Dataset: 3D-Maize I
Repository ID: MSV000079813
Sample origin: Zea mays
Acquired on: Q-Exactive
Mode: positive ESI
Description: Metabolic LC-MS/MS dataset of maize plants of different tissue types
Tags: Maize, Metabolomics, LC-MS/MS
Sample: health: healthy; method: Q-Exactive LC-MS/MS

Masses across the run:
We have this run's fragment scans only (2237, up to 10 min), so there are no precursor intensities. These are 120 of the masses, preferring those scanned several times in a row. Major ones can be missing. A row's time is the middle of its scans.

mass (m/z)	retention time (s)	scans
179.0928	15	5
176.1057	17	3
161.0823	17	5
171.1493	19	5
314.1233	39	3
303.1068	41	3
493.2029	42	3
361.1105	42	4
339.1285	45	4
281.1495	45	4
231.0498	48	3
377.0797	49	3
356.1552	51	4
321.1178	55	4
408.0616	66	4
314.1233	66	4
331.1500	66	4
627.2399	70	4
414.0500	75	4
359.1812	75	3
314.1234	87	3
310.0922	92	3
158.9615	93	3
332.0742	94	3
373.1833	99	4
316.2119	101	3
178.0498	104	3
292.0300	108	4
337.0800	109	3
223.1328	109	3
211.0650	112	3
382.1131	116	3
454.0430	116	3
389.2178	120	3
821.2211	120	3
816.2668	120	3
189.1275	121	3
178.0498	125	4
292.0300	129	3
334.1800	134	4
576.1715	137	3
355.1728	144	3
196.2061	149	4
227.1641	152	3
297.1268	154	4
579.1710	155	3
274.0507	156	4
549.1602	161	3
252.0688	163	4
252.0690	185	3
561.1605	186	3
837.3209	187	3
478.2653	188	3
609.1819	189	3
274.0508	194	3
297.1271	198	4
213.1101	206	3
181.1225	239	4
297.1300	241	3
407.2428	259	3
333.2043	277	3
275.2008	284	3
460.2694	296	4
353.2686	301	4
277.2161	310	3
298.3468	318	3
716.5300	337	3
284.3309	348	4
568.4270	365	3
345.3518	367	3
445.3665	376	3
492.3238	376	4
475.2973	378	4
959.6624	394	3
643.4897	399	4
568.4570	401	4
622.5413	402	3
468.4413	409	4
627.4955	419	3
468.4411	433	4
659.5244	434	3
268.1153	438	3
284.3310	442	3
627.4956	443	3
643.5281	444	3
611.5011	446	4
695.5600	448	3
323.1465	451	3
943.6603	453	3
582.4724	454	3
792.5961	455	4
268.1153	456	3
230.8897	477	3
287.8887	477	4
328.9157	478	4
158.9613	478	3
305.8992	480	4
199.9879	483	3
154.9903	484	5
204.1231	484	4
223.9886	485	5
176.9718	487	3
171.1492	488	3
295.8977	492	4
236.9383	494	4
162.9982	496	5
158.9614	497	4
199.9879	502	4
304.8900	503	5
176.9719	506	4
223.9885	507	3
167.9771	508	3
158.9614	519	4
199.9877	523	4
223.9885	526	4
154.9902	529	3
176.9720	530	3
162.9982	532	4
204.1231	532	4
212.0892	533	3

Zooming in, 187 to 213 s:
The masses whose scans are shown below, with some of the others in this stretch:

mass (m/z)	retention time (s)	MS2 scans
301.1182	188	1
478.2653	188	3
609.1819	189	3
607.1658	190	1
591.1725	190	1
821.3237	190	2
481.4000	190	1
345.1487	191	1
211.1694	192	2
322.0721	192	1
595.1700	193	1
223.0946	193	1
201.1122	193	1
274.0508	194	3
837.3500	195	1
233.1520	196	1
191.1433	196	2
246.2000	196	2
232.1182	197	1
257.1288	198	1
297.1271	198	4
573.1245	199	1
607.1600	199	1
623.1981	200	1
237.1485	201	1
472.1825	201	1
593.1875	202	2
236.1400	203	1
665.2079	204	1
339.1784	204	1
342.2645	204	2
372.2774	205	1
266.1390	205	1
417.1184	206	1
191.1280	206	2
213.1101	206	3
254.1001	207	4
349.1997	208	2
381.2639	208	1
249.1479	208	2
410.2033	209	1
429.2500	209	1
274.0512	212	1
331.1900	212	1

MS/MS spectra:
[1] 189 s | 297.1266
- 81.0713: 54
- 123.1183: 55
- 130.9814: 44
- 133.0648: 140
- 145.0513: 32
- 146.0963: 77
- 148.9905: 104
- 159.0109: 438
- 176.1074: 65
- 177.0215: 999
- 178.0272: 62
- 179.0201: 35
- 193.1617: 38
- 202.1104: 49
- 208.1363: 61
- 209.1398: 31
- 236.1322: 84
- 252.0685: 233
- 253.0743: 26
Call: Mass differences fit C2H7N to 252.0685. By mass alone: 146.0963 C10H12N+.

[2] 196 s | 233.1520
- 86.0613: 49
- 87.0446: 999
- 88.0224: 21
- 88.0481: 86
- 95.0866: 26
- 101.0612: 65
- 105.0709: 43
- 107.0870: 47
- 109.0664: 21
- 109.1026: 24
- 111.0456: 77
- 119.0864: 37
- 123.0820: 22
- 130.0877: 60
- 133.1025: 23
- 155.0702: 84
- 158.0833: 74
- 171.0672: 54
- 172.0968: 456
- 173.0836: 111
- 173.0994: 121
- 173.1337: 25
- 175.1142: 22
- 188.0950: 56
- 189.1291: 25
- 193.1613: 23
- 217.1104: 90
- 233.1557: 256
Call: C13H22NaO2+; most likely C13H22O2 as [M+Na]+. No structure assigned. Another ion of the same compound would help confirm this.
Peaks:
  m/z 87.0446 C4H7O2+
  m/z 105.0709 C8H9+

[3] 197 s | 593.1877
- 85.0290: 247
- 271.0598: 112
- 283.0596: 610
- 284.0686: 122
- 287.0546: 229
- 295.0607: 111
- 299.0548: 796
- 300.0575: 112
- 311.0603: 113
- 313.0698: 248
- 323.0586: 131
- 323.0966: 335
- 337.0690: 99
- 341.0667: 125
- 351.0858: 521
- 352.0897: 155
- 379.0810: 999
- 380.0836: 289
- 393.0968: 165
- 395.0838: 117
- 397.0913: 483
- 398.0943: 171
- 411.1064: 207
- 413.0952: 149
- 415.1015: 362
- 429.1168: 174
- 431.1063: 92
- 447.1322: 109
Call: C28H33O14+; most likely C28H32O14 as [M+H]+. No structure assigned.
Peaks:
  m/z 85.0290 C4H5O2+
  m/z 271.0598 C15H11O5+
  m/z 283.0596 C16H11O5+
  m/z 284.0686 C16H12O5+•
  m/z 287.0546 C15H11O6+
  m/z 295.0607 C17H11O5+
  m/z 299.0548 C16H11O6+
  m/z 311.0603 C10H15O11+
  m/z 323.0966 C12H19O10+
  m/z 341.0667 C18H13O7+
  m/z 351.0858 C20H15O6+
  m/z 395.0838 C14H19O13+
  m/z 397.0913 C21H17O8+
  m/z 413.0952 C14H21O14+
  m/z 415.1015 C21H19O9+
  m/z 447.1322 C22H23O10+

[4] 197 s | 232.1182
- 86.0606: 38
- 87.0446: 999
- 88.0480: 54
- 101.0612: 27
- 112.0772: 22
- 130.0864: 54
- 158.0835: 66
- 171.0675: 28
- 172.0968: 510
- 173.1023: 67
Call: [M+H]+ of C10H17NO5; best candidate, uncertain: 2-[acetyl(2-acetyloxyethyl)amino]ethyl acetate, CC(=O)OCCN(CCOC(C)=O)C(C)=O. Another ion of the same compound would help confirm this.
Peaks:
  m/z 87.0446 C4H7O2+
  m/z 130.0864 C6H12NO2+
  m/z 172.0968 C8H14NO3+ (C2H4O2 lost)

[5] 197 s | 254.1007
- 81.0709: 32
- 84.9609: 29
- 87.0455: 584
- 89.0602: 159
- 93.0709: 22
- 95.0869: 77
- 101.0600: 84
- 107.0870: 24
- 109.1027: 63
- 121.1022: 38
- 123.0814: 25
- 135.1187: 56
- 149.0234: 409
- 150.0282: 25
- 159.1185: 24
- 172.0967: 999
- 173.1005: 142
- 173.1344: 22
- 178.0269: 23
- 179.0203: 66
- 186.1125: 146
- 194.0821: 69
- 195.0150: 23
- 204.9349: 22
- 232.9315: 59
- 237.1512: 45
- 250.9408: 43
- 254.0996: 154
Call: [M+Na]+ of C10H17NO5; best candidate, uncertain: 2-[acetyl(2-acetyloxyethyl)amino]ethyl acetate, CC(=O)OCCN(CCOC(C)=O)C(C)=O.
Peaks:
  m/z 89.0602 C4H9O2+
  m/z 101.0600 C5H9O2+
  m/z 149.0234 C8H5O3+
  m/z 172.0967 C8H14NO3+ (C2H3NaO2 lost)
  m/z 186.1125 C9H16NO3+ (CHNaO2 lost)
  m/z 194.0821 C10H12NO3+
  m/z 254.0996 precursor
Ranked candidates for C10H17NO5 [M+Na]+:
  2-[acetyl(2-acetyloxyethyl)amino]ethyl acetate, CC(=O)OCCN(CCOC(C)=O)C(C)=O, p=0.59
  something else, p=0.41

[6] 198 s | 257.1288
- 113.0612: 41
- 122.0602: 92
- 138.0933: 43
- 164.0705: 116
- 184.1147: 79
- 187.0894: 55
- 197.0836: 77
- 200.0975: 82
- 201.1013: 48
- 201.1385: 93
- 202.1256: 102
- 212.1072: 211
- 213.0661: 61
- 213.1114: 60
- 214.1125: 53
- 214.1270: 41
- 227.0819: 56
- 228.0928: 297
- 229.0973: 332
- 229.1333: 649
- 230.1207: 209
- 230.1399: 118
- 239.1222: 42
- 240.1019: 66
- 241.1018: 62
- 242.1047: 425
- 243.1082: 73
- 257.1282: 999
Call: Ion formula C15H17N2O2+; adduct and structure open.
Peaks:
  m/z 122.0602 C7H8NO+
  m/z 164.0705 C9H10NO2+ (C6H7N lost)
  m/z 197.0836 C13H11NO+•
  m/z 201.1385 C13H17N2+ (C2O2 lost)
  m/z 212.1072 C14H14NO+ (CH3NO lost)
  m/z 213.0661 C12H9N2O2+ (C3H8 lost)
  m/z 227.0819 C13H11N2O2+ (C2H6 lost)
  m/z 229.0973 C13H13N2O2+ (C2H4 lost)
  m/z 229.1333 C14H17N2O+ (CO lost)
  m/z 240.1019 C15H14NO2+ (NH3 lost)
  m/z 242.1047 C14H14N2O2+•
  m/z 257.1282 precursor

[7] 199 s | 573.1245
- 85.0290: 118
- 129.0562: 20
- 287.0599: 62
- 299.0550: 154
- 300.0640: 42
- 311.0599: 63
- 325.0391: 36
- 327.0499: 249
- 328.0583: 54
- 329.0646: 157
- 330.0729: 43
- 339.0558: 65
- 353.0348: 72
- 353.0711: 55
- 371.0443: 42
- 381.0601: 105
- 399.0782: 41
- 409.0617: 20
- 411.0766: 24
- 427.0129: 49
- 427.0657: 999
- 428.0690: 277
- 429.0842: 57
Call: C27H25O14+; most likely C27H24O14 as [M+H]+. No structure assigned. Class: Flavonoids.
Peaks:
  m/z 85.0290 C4H5O2+
  m/z 299.0550 C16H11O6+
  m/z 327.0499 C17H11O7+
  m/z 339.0558 C11H15O12+
  m/z 353.0348 C11H13O13+
  m/z 353.0711 C12H17O12+
  m/z 381.0601 C20H13O8+
  m/z 427.0657 C21H15O10+
  m/z 429.0842 C21H17O10+

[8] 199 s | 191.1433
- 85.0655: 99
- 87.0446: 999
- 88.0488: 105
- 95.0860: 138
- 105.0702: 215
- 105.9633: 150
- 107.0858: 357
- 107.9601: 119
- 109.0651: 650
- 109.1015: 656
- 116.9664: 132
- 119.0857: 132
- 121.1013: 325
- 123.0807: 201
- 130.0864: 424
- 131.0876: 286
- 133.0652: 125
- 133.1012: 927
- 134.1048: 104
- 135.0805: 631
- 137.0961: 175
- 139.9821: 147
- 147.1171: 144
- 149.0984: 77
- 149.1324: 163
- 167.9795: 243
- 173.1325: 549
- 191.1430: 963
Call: Ion formula C13H19O+; adduct and structure open.
Peaks:
  m/z 85.0655 C5H9O+
  m/z 95.0860 C7H11+ (C6H8O lost)
  m/z 105.0702 C8H9+ (C5H10O lost)
  m/z 107.0858 C8H11+ (C5H8O lost)
  m/z 109.0651 C7H9O+ (C6H10 lost)
  m/z 109.1015 C8H13+ (C5H6O lost)
  m/z 119.0857 C9H11+ (C4H8O lost)
  m/z 123.0807 C8H11O+ (C5H8 lost)
  m/z 133.0652 C9H9O+ (C4H10 lost)
  m/z 133.1012 C10H13+ (C3H6O lost)
  m/z 135.0805 C9H11O+ (C4H8 lost)
  m/z 137.0961 C9H13O+ (C4H6 lost)
  m/z 147.1171 C11H15+ (C2H4O lost)
  m/z 149.1324 C11H17+ (C2H2O lost)
  m/z 173.1325 C13H17+ (H2O lost)
  m/z 191.1430 precursor
Ranked candidates for C13H18O [M+H]+:
  4-(2,6,6-trimethylcyclohex-2-en-1-ylidene)but-3-en-2-one, CC(=O)C=C=C1C(C)=CCCC1(C)C, p=0.15
  4-(2,4,4-trimethylcyclohexa-1,5-dien-1-yl)but-3-en-2-one, CC(=O)C=CC1=C(C)CC(C)(C)C=C1, p=0.04
  something else, p=0.81

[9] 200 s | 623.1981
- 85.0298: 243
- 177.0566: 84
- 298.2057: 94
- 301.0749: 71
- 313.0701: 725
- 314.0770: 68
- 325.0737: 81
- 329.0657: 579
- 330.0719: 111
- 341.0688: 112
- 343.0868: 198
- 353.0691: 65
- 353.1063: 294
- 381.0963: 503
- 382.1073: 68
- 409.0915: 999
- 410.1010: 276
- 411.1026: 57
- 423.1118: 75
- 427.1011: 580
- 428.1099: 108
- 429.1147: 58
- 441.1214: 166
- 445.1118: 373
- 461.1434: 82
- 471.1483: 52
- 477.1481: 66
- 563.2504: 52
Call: Best ion formula, uncertain: C29H35O15+. This scan alone may not settle the call.

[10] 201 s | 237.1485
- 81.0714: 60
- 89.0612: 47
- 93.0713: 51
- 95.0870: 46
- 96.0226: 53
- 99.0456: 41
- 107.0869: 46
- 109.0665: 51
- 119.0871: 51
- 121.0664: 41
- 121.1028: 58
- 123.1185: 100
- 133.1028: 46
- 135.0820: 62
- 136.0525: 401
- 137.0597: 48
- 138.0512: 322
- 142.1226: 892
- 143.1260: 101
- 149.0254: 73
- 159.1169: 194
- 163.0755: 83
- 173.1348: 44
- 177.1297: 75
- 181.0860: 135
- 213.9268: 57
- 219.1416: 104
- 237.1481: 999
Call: C14H21O3+; most likely C14H20O3 as [M+H]+. No structure assigned.

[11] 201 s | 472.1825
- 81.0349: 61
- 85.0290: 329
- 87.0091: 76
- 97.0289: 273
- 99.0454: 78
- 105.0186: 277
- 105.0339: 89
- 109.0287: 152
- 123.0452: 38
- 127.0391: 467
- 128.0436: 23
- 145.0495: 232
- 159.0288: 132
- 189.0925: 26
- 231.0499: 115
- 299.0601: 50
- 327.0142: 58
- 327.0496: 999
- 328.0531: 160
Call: C21H30NO11+; most likely C21H26O11 as [M+NH4]+. No structure assigned.
Peaks:
  m/z 85.0290 C4H5O2+
  m/z 97.0289 C5H5O2+
  m/z 105.0186 C3H5O4+
  m/z 105.0339 C7H5O+
  m/z 109.0287 C6H5O2+
  m/z 127.0391 C6H7O3+
  m/z 145.0495 C6H9O4+
  m/z 159.0288 C6H7O5+
  m/z 231.0499 C9H11O7+

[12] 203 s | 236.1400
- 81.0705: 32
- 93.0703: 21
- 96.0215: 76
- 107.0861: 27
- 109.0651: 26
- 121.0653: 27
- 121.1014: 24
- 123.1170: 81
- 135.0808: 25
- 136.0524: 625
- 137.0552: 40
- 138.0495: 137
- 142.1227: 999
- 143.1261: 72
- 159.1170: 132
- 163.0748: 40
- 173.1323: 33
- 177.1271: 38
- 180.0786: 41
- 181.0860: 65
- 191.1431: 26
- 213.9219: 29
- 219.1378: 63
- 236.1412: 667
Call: By mass alone: 159.1170 C12H15+.

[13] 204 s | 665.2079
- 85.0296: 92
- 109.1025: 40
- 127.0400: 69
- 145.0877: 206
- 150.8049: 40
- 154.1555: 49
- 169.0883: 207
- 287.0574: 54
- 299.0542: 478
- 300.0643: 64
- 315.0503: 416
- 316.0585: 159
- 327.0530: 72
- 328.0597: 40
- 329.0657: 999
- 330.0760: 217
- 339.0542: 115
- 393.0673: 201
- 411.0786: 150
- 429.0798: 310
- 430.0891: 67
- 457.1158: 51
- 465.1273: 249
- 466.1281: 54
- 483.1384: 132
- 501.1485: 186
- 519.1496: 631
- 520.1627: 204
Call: Best ion formula, uncertain: C31H37O16+. Class: Flavonoids.
Peaks:
  m/z 85.0296 C4H5O2+
  m/z 127.0400 C6H7O3+
  m/z 287.0574 C15H11O6+
  m/z 315.0503 C16H11O7+
  m/z 316.0585 C16H12O7+•
  m/z 329.0657 C17H13O7+
  m/z 330.0760 C17H14O7+•
  m/z 393.0673 C14H17O13+
  m/z 411.0786 C14H19O14+
  m/z 457.1158 C23H21O10+
  m/z 465.1273 C18H25O14+
  m/z 483.1384 C18H27O15+
  m/z 501.1485 C18H29O16+
  m/z 519.1496 C25H27O12+

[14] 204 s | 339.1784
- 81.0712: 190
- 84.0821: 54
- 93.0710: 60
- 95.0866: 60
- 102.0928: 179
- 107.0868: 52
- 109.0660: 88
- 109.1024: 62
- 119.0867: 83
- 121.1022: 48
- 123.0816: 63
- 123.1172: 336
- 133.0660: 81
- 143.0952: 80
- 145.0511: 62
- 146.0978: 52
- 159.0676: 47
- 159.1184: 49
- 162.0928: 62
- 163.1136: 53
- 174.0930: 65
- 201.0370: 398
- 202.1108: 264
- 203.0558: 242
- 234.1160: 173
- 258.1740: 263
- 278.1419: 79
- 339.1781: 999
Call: By mass alone: 123.0816 C8H11O+, 119.0867 C9H11+, 109.0660 C7H9O+, 95.0866 C7H11+, 93.0710 C7H9+.

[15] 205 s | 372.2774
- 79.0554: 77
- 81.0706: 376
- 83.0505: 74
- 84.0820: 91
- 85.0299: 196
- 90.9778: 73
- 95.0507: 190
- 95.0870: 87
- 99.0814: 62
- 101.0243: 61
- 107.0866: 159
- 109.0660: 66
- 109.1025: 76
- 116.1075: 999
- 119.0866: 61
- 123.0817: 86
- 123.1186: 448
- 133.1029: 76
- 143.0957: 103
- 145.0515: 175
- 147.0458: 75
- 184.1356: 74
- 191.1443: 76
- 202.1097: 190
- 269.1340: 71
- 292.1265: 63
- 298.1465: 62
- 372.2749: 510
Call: By mass alone: 123.0817 C8H11O+, 119.0866 C9H11+, 116.1075 C6H14NO+, 107.0866 C8H11+, 101.0243 C4H5O3+, 99.0814 C6H11O+, 81.0706 C6H9+.

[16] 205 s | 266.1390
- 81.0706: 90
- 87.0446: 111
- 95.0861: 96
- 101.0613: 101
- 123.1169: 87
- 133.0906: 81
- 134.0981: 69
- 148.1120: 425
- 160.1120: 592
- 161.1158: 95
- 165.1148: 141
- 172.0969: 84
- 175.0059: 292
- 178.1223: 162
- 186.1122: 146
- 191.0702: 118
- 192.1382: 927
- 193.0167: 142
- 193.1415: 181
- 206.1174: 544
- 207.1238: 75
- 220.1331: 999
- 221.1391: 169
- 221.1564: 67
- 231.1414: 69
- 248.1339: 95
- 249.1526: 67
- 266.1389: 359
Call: Level 3: C14H19NO4 | [M+H]+ | COCC(=O)N(c1c(C)cccc1C)C(C)C(=O)O or isomer.
Peaks:
  m/z 148.1120 C10H14N+
  m/z 160.1120 C11H14N+
  m/z 165.1148 C10H15NO+•
  m/z 178.1223 C11H16NO+ (C3H4O3 lost)
  m/z 192.1382 C12H18NO+ (C2H2O3 lost)
  m/z 206.1174 C12H16NO2+ (C2H4O2 lost)
  m/z 220.1331 C13H18NO2+ (CH2O2 lost)
  m/z 266.1389 precursor

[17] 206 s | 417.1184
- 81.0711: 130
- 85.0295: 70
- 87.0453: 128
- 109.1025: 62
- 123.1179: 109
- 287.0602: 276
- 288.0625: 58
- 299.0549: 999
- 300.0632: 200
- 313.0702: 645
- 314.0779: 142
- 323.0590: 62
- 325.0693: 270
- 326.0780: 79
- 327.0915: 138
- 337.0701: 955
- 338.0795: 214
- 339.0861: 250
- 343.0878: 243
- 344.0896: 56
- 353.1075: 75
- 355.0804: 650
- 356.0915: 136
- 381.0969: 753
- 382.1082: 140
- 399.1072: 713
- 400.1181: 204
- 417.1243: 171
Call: [M+H]+ of C21H20O9; a weak lead is CC1OC(c2c(O)cc(O)c3c(=O)cc(-c4ccc(O)c(O)c4)oc23)CC(O)C1O or something close to it. Class: Flavonoids.
Peaks:
  m/z 81.0711 C6H9+
  m/z 85.0295 C4H5O2+
  m/z 87.0453 C4H7O2+
  m/z 299.0549 C16H11O6+
  m/z 300.0632 C16H12O6+•
  m/z 313.0702 C17H13O6+
  m/z 314.0779 C17H14O6+•
  m/z 337.0701 C19H13O6+
  m/z 338.0795 C19H14O6+•
  m/z 339.0861 C19H15O6+ (C2H6O3 lost)
  m/z 355.0804 C19H15O7+ (C2H6O2 lost)
  m/z 356.0915 C19H16O7+•
  m/z 381.0969 C21H17O7+ (2 H2O lost)
  m/z 399.1072 C21H19O8+ (H2O lost)
  m/z 400.1181 C21H20O8+•
  m/z 417.1243 precursor
Ranked candidates for C21H20O9 [M+H]+:
  CC1OC(c2c(O)cc(O)c3c(=O)cc(-c4ccc(O)c(O)c4)oc23)CC(O)C1O, p=0.13
  CC1OC(c2c(O)cc3oc(-c4ccc(O)c(O)c4)cc(=O)c3c2O)CC(O)C1O, p=0.04
  something else, p=0.83

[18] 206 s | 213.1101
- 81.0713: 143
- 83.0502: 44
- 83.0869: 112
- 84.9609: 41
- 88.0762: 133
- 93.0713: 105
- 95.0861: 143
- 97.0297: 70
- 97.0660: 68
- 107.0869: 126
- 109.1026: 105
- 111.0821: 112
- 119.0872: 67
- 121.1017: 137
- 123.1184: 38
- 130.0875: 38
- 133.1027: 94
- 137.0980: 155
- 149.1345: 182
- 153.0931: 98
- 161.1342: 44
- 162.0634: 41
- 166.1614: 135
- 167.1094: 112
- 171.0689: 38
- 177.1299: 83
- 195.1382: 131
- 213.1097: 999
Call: Ion formula C9H18NaO4+; adduct and structure open. Another ion of the same compound would help confirm this.

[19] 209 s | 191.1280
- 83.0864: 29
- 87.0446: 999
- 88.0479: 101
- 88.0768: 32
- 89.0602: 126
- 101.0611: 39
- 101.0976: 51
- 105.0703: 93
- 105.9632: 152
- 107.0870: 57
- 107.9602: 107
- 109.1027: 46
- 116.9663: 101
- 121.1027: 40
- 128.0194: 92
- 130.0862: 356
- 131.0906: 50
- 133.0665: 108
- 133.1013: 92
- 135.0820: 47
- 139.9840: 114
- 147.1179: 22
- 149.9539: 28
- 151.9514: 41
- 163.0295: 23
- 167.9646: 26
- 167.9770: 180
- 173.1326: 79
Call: C9H19O4+; most likely C9H18O4 as [M+H]+. No structure assigned.

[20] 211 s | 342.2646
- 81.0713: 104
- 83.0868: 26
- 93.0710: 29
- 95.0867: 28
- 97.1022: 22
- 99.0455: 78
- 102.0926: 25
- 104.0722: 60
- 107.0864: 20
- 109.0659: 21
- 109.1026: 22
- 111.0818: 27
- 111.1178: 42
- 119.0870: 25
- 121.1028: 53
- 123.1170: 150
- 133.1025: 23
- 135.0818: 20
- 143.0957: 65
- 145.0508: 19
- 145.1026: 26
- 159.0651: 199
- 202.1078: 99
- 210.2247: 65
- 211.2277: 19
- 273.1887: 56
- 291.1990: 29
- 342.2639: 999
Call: Best ion formula, uncertain: C19H36NO4+.
Peaks:
  m/z 83.0868 C6H11+
  m/z 93.0710 C7H9+
  m/z 95.0867 C7H11+
  m/z 97.1022 C7H13+
  m/z 102.0926 C5H12NO+
  m/z 107.0864 C8H11+
  m/z 109.0659 C7H9O+
  m/z 111.1178 C8H15+
  m/z 133.1025 C10H13+
  m/z 135.0818 C9H11O+
  m/z 145.0508 C6H9O4+
  m/z 159.0651 C7H11O4+
  m/z 202.1078 C9H16NO4+
  m/z 342.2639 precursor

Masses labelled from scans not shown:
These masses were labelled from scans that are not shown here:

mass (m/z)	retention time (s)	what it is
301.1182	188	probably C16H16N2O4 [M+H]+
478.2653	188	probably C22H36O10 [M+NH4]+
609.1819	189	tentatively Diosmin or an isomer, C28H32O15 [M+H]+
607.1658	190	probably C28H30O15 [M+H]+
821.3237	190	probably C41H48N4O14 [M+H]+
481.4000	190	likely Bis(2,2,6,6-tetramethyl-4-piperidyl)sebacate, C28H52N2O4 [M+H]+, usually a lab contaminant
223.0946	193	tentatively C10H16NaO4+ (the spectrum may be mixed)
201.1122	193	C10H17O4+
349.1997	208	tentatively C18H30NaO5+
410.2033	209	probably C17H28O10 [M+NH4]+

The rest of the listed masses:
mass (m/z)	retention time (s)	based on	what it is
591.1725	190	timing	probably [M+H-H2O]+ of the molecule that gives 609.1819 (tentatively Diosmin or an isomer)
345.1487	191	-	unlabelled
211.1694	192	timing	probably [M+H]+ of the molecule that gives 233.1520 (C13H22O2)
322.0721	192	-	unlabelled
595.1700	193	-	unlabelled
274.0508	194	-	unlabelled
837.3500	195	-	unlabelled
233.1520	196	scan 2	probably C13H22O2 [M+Na]+
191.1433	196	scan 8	C13H19O+
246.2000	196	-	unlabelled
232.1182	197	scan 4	tentatively 2-[acetyl(2-acetyloxyethyl)amino]ethyl acetate, C10H17NO5 [M+H]+, usually a lab contaminant
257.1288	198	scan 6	C15H17N2O2+
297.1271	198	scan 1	unlabelled
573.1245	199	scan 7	probably C27H24O14 [M+H]+
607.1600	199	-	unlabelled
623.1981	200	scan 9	tentatively C29H35O15+
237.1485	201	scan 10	probably C14H20O3 [M+H]+
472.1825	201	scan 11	probably C21H26O11 [M+NH4]+
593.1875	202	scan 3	probably C28H32O14 [M+H]+
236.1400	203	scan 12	unlabelled
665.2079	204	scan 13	tentatively C31H37O16+
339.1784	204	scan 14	unlabelled
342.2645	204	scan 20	tentatively C19H36NO4+
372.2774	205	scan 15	unlabelled
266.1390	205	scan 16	tentatively COCC(=O)N(c1c(C)cccc1C)C(C)C(=O)O or an isomer, C14H19NO4 [M+H]+
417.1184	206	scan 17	tentatively CC1OC(c2c(O)cc(O)c3c(=O)cc(-c4ccc(O)c(O)c4)oc23)CC(O)C1O or an isomer, C21H20O9 [M+H]+
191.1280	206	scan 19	probably C9H18O4 [M+H]+
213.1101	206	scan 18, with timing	probably [M+Na]+ of the molecule that gives 191.1280 (C9H18O4)
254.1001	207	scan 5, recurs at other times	tentatively 2-[acetyl(2-acetyloxyethyl)amino]ethyl acetate, C10H17NO5 [M+Na]+, usually a lab contaminant (perhaps background, or a peak's tail)
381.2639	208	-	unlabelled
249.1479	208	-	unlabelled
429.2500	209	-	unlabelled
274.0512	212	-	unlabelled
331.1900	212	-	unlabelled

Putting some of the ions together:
- At 189 s, 2 masses probably come from one molecule, tentatively Diosmin or an isomer (C28H32O15): 609.1819 [M+H]+ and 591.1725 [M+H-H2O]+.
- At 196 s, 2 masses probably come from one molecule, C13H22O2: 233.1520 [M+Na]+ and 211.1694 [M+H]+.
- At 206 s, 2 masses probably come from one molecule, C9H18O4: 191.1280 [M+H]+ and 213.1101 [M+Na]+.